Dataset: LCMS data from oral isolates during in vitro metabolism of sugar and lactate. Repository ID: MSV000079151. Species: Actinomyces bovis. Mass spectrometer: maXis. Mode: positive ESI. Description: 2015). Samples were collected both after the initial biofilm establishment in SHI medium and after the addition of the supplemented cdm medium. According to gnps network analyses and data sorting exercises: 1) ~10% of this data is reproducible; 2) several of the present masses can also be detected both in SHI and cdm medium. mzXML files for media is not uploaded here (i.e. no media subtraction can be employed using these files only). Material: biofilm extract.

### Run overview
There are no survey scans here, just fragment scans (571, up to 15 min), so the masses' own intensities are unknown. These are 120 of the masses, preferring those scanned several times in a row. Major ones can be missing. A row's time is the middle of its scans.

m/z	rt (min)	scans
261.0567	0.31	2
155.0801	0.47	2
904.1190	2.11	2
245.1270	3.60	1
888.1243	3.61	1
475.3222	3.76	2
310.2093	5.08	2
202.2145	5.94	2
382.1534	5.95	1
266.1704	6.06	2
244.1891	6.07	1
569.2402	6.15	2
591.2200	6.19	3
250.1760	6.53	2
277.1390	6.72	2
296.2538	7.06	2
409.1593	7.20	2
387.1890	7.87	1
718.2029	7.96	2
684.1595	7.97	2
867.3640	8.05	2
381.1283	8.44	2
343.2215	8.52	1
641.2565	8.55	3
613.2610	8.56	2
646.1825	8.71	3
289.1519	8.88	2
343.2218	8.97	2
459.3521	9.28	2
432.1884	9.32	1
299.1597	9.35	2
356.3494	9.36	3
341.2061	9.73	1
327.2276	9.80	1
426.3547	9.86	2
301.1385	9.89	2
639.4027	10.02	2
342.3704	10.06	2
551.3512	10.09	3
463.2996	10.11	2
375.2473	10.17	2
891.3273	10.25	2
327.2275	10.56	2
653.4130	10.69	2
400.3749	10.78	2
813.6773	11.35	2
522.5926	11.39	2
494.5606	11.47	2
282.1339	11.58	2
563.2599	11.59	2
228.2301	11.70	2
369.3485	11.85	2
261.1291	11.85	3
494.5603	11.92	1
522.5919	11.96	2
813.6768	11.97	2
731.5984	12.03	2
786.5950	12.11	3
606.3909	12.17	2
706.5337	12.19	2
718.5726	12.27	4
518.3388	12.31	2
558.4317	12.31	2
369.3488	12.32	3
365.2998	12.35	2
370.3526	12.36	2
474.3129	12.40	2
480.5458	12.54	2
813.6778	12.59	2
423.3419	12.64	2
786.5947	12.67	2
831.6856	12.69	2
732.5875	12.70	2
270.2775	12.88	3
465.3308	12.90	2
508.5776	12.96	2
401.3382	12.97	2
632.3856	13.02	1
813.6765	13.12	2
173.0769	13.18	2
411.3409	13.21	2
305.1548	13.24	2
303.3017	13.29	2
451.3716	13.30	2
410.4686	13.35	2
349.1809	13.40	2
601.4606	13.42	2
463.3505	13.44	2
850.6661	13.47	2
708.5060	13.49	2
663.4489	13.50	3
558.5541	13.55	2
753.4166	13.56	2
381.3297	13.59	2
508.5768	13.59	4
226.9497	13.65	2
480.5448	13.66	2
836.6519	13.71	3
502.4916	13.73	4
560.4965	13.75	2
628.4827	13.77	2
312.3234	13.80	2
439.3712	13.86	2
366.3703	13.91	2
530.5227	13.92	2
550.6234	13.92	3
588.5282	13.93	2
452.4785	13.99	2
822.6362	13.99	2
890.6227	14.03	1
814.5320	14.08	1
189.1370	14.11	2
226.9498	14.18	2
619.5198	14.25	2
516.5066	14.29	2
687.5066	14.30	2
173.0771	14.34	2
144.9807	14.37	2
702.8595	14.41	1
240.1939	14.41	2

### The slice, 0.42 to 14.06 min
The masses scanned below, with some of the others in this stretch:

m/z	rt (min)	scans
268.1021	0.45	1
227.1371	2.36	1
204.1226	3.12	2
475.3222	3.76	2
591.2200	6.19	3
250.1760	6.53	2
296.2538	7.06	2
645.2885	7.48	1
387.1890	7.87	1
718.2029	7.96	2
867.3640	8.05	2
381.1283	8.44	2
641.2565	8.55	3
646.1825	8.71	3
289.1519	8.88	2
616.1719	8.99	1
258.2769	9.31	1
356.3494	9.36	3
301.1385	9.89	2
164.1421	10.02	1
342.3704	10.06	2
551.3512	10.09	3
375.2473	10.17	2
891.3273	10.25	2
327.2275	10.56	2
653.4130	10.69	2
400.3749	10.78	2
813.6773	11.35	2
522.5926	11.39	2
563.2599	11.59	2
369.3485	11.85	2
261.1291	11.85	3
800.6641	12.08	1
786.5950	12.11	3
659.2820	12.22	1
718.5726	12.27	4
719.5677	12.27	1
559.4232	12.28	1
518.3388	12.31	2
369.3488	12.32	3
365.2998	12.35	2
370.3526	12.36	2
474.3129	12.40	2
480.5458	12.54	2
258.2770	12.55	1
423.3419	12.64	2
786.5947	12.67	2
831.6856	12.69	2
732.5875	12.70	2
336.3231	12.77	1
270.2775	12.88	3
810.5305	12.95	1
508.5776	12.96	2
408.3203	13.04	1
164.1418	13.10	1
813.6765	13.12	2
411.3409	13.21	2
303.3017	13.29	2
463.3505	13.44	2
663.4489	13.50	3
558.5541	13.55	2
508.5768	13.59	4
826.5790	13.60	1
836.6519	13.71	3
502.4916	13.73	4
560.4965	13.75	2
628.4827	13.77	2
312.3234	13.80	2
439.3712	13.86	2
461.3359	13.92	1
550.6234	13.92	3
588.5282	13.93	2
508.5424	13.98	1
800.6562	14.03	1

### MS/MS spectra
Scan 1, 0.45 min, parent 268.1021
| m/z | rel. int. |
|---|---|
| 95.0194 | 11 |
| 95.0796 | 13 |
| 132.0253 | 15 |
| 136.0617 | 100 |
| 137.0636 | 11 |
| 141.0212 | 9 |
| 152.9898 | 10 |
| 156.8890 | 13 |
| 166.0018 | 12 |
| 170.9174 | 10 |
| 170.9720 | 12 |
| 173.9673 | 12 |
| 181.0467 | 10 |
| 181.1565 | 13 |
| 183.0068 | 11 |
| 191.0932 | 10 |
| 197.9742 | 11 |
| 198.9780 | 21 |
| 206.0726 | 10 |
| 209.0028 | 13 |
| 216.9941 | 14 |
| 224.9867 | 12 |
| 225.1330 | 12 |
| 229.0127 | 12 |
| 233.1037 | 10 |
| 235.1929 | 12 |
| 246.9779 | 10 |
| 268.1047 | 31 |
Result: Best ion formula, uncertain: C10H14N5O4+. This scan alone may not settle the call. Much of the strong signal is not assigned to this ion.

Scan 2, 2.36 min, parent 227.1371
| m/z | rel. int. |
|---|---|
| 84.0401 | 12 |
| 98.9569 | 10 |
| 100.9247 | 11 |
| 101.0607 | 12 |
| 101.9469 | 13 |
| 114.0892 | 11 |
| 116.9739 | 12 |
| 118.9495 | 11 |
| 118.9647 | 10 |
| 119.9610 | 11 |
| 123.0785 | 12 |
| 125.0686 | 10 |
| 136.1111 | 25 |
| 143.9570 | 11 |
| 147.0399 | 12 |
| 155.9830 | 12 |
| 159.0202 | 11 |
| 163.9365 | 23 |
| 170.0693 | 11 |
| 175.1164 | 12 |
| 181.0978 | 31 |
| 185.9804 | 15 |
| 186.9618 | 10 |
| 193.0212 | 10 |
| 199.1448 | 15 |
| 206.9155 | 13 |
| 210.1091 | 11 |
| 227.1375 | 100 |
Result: Best ion formula, uncertain: C11H19N2O3+. This scan alone may not settle the call. Much of the strong signal is not assigned to this ion.

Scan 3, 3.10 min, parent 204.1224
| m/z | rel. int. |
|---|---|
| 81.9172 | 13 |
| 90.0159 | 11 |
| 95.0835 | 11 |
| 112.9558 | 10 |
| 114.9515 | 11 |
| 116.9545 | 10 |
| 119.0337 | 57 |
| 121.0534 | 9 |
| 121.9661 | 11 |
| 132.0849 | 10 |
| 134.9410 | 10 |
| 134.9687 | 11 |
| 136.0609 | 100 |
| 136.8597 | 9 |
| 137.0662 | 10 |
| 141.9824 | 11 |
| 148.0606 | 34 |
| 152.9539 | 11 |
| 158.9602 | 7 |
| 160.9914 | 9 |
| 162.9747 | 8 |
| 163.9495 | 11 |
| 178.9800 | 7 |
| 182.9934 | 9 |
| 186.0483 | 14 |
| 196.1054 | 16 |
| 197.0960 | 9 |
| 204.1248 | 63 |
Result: Ranked ion formulas (unconfirmed): C9H18NO4+, score 0.21.

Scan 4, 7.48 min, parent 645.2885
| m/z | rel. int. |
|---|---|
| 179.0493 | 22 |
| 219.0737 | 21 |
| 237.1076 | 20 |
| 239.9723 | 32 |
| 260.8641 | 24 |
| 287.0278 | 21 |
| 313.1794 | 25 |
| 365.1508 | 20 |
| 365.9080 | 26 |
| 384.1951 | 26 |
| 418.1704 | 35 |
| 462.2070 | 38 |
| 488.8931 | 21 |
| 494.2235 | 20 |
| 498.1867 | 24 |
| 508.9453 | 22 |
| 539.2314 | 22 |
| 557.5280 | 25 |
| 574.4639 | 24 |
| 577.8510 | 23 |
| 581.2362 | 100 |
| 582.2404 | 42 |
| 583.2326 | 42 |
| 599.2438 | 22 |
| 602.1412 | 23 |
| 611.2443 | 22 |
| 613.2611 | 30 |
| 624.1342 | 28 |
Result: Mass differences fit CH4O to 613.2611, C2H6O to 599.2438.

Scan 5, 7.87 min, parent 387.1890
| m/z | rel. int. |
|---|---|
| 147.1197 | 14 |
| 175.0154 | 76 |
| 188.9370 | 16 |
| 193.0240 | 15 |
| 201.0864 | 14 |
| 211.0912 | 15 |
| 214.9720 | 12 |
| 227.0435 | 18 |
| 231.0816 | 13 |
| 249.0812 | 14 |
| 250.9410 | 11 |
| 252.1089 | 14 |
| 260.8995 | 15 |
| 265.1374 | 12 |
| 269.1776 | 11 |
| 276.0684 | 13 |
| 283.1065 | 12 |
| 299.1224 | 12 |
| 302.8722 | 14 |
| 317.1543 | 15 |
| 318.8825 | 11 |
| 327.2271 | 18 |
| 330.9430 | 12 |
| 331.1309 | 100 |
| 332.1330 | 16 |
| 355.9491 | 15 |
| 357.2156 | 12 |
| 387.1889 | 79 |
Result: Best ion formula, uncertain: C21H27N2O5+. This scan alone may not settle the call.

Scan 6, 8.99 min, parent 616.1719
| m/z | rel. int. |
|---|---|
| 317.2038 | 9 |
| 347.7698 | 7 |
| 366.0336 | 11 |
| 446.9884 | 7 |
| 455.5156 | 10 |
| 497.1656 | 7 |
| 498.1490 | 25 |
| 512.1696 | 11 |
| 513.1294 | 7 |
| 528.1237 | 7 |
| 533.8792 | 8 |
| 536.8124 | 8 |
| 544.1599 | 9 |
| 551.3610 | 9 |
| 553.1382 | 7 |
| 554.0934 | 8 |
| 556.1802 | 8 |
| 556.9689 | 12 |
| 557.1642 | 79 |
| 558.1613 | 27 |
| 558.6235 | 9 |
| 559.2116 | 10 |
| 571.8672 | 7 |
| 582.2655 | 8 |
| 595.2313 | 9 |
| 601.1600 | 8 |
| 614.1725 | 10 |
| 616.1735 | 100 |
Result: Ranked ion formulas (unconfirmed): C29H30NO14+, score 0.14.

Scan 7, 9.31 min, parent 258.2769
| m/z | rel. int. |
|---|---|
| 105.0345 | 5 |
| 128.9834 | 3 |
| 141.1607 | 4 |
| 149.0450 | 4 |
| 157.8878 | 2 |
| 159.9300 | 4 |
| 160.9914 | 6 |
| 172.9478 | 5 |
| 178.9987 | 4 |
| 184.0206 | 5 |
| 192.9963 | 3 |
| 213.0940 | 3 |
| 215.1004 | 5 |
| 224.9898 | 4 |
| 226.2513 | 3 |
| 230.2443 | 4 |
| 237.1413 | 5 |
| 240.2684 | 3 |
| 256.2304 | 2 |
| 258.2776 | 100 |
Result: Best ion formula, uncertain: C16H36NO+. This scan alone may not settle the call.

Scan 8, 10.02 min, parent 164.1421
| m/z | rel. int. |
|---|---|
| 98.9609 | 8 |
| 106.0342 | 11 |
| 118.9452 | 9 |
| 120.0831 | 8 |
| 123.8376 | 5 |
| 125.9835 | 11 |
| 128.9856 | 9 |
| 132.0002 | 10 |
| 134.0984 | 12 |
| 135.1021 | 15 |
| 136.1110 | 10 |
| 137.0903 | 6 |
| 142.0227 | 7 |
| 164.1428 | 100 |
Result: Best ion formula, uncertain: C11H18N+. This scan alone may not settle the call.

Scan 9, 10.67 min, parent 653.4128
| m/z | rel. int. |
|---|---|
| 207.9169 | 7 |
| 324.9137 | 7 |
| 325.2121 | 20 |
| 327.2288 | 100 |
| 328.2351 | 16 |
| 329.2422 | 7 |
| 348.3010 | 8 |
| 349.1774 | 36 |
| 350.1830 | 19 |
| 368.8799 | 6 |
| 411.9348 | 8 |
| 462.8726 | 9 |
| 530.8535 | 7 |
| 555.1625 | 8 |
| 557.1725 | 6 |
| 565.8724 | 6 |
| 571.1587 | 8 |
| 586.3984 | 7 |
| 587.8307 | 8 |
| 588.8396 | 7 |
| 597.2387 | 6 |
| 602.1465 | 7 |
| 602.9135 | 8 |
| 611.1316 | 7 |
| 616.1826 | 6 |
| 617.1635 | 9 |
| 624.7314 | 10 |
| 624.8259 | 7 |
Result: Ranked ion formulas (unconfirmed): C32H61O13+, score 0.13.

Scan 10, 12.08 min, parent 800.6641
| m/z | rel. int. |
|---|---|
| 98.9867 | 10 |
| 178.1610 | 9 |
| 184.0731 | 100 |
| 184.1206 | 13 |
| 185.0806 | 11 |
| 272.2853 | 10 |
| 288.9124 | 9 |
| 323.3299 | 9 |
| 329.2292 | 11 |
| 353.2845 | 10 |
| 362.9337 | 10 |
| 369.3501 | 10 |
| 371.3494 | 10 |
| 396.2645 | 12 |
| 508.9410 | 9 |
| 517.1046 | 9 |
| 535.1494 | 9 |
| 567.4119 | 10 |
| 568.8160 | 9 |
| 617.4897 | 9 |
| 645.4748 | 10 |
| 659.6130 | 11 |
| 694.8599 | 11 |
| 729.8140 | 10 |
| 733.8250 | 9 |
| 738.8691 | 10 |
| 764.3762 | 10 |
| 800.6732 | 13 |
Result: Best ion formula, uncertain: C45H91N3O6P+. Another ion of the same compound would help confirm this.
Assigned peaks: 617.4897 = C35H70O6P+ | 371.3494 = C23H47O3+ | 323.3299 = C22H43O+

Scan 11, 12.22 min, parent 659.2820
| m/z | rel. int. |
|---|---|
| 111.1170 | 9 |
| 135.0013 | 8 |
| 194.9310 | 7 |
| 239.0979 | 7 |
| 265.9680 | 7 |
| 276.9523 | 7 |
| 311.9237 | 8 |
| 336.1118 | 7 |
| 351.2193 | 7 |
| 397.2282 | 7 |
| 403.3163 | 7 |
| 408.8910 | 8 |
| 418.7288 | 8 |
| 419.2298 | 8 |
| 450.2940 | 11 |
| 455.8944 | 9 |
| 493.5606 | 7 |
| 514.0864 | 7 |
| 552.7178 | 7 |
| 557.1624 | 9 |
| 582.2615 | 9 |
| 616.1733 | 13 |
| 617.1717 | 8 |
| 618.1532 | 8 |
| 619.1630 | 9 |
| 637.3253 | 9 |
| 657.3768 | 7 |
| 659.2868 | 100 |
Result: Best ion formula, uncertain: C33H50NaO8P2+. Another ion of the same compound would help confirm this.

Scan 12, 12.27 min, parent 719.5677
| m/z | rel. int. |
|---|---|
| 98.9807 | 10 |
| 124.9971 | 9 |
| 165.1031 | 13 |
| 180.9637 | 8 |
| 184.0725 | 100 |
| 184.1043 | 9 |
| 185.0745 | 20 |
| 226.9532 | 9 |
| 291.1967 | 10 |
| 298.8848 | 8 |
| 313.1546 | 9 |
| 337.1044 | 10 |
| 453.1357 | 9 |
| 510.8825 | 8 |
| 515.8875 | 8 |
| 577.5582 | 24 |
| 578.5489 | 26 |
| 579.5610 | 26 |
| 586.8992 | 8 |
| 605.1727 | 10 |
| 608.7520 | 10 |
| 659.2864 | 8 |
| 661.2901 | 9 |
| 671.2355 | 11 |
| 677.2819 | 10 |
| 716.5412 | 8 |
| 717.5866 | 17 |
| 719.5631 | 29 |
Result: Best ion formula, uncertain: C39H80N2O7P+. This scan alone may not settle the call.
Assigned peaks: 719.5631 = precursor | 578.5489 = C37H72NO3+ | 184.0725 = C5H15NO4P+ | 180.9637 = C2H2N2O6P+ | 124.9971 = C4HN2O3+

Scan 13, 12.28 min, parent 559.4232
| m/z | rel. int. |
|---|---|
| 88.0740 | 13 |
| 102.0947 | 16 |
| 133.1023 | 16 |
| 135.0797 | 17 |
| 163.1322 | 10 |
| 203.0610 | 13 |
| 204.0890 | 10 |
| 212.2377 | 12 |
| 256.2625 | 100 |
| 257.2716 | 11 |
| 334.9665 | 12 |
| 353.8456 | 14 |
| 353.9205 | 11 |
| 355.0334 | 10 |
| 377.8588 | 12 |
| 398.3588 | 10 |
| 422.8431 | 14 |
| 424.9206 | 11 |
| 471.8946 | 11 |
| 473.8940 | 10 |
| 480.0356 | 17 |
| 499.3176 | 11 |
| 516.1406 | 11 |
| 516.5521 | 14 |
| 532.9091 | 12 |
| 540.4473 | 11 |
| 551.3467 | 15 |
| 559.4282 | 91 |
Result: Fragments with one fitting formula: 163.1322 C8H19O3+, 88.0740 C4H10NO+.

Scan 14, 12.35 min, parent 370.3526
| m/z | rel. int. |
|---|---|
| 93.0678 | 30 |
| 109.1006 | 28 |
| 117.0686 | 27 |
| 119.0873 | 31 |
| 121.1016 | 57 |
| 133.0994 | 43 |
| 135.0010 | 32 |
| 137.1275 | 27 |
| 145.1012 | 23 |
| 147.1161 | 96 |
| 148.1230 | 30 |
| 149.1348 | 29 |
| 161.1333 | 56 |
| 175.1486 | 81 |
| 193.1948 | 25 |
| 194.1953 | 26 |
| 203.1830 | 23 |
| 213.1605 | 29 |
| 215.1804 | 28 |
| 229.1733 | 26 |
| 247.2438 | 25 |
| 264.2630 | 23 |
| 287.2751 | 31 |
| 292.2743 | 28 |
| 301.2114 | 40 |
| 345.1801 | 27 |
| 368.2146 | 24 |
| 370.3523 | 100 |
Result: Ranked ion formulas (unconfirmed): C26H44N+, score 0.14. Fragments with one fitting formula: 121.1016 C9H13+.

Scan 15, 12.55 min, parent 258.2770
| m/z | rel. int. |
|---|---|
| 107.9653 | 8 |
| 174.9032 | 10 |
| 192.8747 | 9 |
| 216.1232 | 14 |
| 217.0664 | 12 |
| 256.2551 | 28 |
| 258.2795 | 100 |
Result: Best ion formula, uncertain: C16H36NO+. This scan alone may not settle the call.

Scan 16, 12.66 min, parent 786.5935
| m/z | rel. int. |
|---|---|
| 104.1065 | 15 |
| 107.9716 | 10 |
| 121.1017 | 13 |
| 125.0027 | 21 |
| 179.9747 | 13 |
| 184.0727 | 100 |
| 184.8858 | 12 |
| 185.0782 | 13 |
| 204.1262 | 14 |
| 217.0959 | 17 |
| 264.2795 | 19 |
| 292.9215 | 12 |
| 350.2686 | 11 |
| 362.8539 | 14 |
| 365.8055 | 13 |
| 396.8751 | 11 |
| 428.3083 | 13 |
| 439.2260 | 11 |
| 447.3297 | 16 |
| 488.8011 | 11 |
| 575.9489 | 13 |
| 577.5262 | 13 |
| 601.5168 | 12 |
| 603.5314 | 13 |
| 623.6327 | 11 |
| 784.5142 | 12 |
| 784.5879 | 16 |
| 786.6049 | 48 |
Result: Fragments with one fitting formula: 121.1017 C9H13+, 104.1065 C5H14NO+. Commonly read as 104.1065 (choline), though other structures fit.

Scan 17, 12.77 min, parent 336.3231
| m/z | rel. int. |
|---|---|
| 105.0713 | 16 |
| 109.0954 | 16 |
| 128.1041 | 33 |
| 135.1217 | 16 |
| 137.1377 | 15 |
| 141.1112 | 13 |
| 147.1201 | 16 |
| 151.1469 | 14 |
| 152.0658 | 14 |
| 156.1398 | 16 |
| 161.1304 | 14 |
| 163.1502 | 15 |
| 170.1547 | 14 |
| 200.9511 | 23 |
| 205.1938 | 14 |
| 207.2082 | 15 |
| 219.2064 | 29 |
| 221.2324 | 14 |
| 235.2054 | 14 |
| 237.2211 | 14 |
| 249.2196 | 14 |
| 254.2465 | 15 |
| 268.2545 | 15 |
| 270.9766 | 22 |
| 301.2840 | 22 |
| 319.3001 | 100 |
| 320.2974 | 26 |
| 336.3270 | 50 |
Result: Best ion formula, uncertain: C22H42NO+. This scan alone may not settle the call.

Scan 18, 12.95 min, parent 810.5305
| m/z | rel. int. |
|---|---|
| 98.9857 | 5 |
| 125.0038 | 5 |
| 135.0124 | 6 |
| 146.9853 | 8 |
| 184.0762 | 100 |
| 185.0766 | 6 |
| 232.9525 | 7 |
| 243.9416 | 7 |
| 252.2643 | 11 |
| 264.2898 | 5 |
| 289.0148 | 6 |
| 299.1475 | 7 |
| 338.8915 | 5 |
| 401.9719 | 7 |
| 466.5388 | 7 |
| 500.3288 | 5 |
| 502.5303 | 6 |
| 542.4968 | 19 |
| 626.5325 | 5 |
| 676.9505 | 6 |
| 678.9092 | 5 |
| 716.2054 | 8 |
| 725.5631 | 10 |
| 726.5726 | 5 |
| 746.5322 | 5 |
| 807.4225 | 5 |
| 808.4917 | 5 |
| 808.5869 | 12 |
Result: A weak lead: PC 36:6;O2, C44H76NO10P, [M+H]+.
Assigned peaks: 502.5303 = C35H68N+ | 466.5388 = C32H68N+ | 299.1475 = C15H23O6+ | 184.0762 = C12H10NO+ | 146.9853 = C4H4O4P+ | 98.9857 = H4O4P+

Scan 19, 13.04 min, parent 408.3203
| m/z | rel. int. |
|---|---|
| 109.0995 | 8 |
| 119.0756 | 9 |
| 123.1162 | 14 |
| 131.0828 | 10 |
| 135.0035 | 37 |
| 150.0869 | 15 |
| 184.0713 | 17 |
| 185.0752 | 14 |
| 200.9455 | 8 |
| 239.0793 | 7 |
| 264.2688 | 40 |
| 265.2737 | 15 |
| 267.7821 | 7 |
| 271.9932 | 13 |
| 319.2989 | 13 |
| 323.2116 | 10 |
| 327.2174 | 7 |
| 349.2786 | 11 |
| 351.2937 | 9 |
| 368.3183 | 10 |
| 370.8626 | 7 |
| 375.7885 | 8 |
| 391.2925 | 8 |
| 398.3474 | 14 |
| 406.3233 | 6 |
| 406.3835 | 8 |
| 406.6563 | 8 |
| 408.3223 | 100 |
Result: Best ion formula, uncertain: C21H47NO4P+. This scan alone may not settle the call.

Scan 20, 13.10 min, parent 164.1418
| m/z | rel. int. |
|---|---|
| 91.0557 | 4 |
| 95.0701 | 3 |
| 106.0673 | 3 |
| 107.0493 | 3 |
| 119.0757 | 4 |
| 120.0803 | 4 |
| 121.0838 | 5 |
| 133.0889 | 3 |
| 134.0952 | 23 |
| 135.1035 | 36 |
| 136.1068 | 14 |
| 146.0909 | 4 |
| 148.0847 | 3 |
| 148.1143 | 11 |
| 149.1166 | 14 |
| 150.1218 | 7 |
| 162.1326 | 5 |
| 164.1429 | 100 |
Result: Fragments with one fitting formula: 149.1166 C7H17O3+.

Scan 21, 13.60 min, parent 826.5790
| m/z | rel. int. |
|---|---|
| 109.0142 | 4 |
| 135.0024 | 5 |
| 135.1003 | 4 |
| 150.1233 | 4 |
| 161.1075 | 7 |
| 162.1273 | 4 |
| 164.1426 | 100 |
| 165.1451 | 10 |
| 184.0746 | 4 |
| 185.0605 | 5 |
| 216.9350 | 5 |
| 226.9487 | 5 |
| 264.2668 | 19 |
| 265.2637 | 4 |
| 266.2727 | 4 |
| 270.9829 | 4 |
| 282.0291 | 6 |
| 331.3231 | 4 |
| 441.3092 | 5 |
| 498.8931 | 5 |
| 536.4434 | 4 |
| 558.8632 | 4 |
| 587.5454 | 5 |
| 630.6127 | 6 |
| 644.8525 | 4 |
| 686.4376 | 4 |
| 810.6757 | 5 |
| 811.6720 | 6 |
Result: A weak lead: PC 36:1, C44H86NO8P, [M+K]+. Another ion of the same compound would help confirm this.
Assigned peaks: 264.2668 = C18H34N+ | 226.9487 = C6H5KO5P+ | 185.0605 = C12H9O2+ | 164.1426 = C11H18N+

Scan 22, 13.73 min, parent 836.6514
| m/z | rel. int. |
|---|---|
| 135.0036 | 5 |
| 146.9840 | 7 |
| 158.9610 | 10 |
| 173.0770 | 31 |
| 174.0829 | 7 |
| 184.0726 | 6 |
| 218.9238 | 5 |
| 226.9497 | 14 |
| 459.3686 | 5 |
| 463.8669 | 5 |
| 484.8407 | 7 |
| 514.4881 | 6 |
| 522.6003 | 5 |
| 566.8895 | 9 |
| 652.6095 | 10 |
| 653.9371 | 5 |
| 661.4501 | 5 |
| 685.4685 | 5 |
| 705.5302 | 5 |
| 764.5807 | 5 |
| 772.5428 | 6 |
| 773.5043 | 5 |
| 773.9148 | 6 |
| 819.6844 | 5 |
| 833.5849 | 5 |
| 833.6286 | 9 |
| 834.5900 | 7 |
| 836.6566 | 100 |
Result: Best ion formula, uncertain: C47H91NNaO9+. Another ion of the same compound would help confirm this.

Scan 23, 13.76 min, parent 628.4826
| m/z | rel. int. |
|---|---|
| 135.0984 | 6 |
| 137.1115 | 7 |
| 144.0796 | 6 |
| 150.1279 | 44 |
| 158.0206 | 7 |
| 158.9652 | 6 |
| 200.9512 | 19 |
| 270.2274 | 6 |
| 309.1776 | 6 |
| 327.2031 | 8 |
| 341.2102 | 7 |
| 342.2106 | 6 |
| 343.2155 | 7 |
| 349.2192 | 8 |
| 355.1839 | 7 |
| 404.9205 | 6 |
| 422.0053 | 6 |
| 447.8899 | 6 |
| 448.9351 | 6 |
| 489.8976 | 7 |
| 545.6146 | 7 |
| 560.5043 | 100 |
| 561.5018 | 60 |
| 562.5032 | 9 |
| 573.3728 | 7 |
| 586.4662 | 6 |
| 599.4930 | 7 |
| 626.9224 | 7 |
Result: Fragments with one fitting formula: 150.1279 C10H16N+.

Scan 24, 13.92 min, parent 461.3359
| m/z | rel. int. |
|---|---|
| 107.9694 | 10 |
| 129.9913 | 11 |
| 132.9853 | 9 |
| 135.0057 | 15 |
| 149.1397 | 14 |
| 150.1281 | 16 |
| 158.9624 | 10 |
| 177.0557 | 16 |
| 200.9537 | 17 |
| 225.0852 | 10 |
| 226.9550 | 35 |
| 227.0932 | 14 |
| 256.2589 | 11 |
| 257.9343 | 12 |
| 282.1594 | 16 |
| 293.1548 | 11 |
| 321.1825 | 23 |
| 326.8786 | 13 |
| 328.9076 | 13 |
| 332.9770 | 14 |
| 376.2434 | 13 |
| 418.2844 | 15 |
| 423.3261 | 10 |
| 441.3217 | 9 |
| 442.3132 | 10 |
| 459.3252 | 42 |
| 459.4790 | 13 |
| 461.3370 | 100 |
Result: Fragments with one fitting formula: 150.1281 C10H16N+, 149.1397 C5H17N4O+.

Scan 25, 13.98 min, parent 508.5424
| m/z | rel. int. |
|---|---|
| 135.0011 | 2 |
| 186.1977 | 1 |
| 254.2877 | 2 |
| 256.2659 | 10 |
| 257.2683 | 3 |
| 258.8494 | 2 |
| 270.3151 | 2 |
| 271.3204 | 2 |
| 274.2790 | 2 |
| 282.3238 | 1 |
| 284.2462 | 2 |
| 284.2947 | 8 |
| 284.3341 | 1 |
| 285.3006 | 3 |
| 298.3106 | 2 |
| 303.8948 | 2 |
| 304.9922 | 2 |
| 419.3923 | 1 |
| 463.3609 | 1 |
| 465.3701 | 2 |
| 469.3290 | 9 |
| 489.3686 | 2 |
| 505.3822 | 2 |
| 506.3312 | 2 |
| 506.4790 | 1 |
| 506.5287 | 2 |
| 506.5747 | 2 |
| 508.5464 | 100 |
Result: Best ion formula, uncertain: C34H70NO+. This scan alone may not settle the call.

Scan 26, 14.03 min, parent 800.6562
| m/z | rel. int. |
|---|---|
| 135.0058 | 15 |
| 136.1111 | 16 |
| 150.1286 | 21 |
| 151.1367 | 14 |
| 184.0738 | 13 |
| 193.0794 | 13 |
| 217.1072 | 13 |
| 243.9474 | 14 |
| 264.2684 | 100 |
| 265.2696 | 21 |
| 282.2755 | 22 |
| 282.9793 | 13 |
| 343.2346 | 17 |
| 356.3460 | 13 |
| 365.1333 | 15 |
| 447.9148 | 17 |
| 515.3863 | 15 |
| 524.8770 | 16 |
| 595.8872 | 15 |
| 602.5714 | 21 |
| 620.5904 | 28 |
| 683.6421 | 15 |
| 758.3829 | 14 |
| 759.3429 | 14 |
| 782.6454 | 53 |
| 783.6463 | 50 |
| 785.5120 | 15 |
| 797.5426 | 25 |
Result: Best ion formula, uncertain: C46H90NO9+. This scan alone may not settle the call.

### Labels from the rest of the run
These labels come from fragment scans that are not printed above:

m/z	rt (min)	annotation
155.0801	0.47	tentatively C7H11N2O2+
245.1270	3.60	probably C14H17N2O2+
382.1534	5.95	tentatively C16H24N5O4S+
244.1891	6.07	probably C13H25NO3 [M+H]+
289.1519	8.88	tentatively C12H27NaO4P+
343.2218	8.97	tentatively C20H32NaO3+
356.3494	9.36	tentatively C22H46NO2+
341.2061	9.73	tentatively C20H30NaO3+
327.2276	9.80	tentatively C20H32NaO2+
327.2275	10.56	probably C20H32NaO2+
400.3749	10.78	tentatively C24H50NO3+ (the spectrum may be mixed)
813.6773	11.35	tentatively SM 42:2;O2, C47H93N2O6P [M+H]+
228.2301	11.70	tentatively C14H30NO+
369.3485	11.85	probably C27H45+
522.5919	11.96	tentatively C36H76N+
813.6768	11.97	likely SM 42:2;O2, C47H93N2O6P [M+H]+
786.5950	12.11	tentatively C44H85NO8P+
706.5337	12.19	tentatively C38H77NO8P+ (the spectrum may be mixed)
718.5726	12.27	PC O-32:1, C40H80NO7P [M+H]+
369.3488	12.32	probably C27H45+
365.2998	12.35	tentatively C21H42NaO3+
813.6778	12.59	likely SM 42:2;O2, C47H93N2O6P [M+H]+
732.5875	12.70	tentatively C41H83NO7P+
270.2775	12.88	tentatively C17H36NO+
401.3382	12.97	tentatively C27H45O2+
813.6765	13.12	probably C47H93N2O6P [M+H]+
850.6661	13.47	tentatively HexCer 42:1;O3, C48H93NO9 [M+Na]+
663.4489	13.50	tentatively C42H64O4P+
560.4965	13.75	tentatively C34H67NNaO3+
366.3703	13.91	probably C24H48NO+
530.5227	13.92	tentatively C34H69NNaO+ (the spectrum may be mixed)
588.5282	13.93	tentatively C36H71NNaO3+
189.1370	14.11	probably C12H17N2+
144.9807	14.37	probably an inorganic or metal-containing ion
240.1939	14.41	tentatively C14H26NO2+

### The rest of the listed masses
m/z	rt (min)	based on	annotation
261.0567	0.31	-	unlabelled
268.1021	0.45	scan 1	tentatively C10H14N5O4+ (the spectrum may be mixed)
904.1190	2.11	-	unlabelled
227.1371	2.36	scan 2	tentatively C11H19N2O3+ (the spectrum may be mixed)
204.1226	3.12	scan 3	unlabelled
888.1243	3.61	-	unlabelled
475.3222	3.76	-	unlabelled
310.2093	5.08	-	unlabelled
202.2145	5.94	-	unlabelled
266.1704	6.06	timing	probably [M+Na]+ of the molecule that gives 244.1891 (C13H25NO3)
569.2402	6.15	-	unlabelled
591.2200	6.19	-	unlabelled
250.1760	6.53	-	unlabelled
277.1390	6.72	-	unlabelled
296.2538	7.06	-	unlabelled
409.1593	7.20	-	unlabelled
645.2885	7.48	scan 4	unlabelled
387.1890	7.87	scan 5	tentatively C21H27N2O5+
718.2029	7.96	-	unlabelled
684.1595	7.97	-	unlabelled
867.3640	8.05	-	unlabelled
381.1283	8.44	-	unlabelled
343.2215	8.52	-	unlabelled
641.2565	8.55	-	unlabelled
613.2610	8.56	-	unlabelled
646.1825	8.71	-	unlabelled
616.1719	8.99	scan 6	unlabelled
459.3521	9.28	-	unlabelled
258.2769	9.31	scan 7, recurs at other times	tentatively C16H36NO+ (perhaps background, or a peak's tail)
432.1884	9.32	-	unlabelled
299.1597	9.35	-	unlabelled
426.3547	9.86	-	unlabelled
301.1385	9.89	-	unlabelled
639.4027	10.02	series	probably a PEG-type polymer or detergent, one of a series 44.026 Da apart in neutral mass
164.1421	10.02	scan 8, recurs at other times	tentatively C11H18N+ (perhaps background, or a peak's tail)
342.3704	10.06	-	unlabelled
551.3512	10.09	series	probably a PEG-type polymer or detergent, one of a series 44.026 Da apart in neutral mass
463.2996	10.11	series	probably a PEG-type polymer or detergent, one of a series 44.026 Da apart in neutral mass
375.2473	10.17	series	probably a PEG-type polymer or detergent, one of a series 44.026 Da apart in neutral mass
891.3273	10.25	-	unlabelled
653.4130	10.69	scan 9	unlabelled
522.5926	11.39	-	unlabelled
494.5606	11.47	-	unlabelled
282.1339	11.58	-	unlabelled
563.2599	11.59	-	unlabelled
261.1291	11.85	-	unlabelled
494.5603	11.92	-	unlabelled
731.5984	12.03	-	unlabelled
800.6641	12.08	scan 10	tentatively C45H91N3O6P+
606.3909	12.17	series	probably a PEG-type polymer or detergent, one of a series 44.026 Da apart in neutral mass
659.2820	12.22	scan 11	tentatively C33H50NaO8P2+
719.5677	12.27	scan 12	tentatively C39H80N2O7P+
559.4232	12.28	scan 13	unlabelled
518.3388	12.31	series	probably a PEG-type polymer or detergent, one of a series 44.026 Da apart in neutral mass
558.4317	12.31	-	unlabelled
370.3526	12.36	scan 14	unlabelled
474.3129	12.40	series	probably a PEG-type polymer or detergent, one of a series 44.026 Da apart in neutral mass
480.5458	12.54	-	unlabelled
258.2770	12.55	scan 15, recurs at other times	tentatively C16H36NO+ (perhaps background, or a peak's tail)
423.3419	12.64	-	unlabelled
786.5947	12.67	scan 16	unlabelled
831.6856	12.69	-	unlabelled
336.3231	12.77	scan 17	tentatively C22H42NO+
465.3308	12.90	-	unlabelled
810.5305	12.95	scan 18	tentatively PC 36:6;O2, C44H76NO10P [M+H]+
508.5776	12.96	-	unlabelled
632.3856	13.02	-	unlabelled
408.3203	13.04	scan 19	tentatively C21H47NO4P+
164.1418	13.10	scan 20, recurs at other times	unlabelled (perhaps background, or a peak's tail)
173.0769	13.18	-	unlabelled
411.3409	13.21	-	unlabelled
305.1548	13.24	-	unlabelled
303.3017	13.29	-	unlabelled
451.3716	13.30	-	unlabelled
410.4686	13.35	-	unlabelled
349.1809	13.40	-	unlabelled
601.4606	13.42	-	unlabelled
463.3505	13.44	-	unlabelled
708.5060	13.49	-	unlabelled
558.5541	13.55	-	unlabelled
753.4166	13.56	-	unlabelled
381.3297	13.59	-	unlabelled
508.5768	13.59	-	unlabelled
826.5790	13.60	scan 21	tentatively PC 36:1, C44H86NO8P [M+K]+
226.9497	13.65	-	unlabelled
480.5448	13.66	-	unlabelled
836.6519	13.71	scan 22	tentatively C47H91NNaO9+
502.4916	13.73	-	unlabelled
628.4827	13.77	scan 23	unlabelled
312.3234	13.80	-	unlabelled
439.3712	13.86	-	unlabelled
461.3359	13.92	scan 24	unlabelled
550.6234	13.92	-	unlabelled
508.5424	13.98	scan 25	tentatively C34H70NO+
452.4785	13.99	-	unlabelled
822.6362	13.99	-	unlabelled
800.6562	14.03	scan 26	tentatively C46H90NO9+
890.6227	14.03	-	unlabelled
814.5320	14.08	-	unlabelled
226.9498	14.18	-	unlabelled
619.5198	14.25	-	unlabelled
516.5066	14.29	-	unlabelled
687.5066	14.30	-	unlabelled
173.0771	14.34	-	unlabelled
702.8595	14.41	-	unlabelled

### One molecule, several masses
- At 6.07 min, 2 masses probably come from one molecule, C13H25NO3: 244.1891 [M+H]+ and 266.1704 [M+Na]+.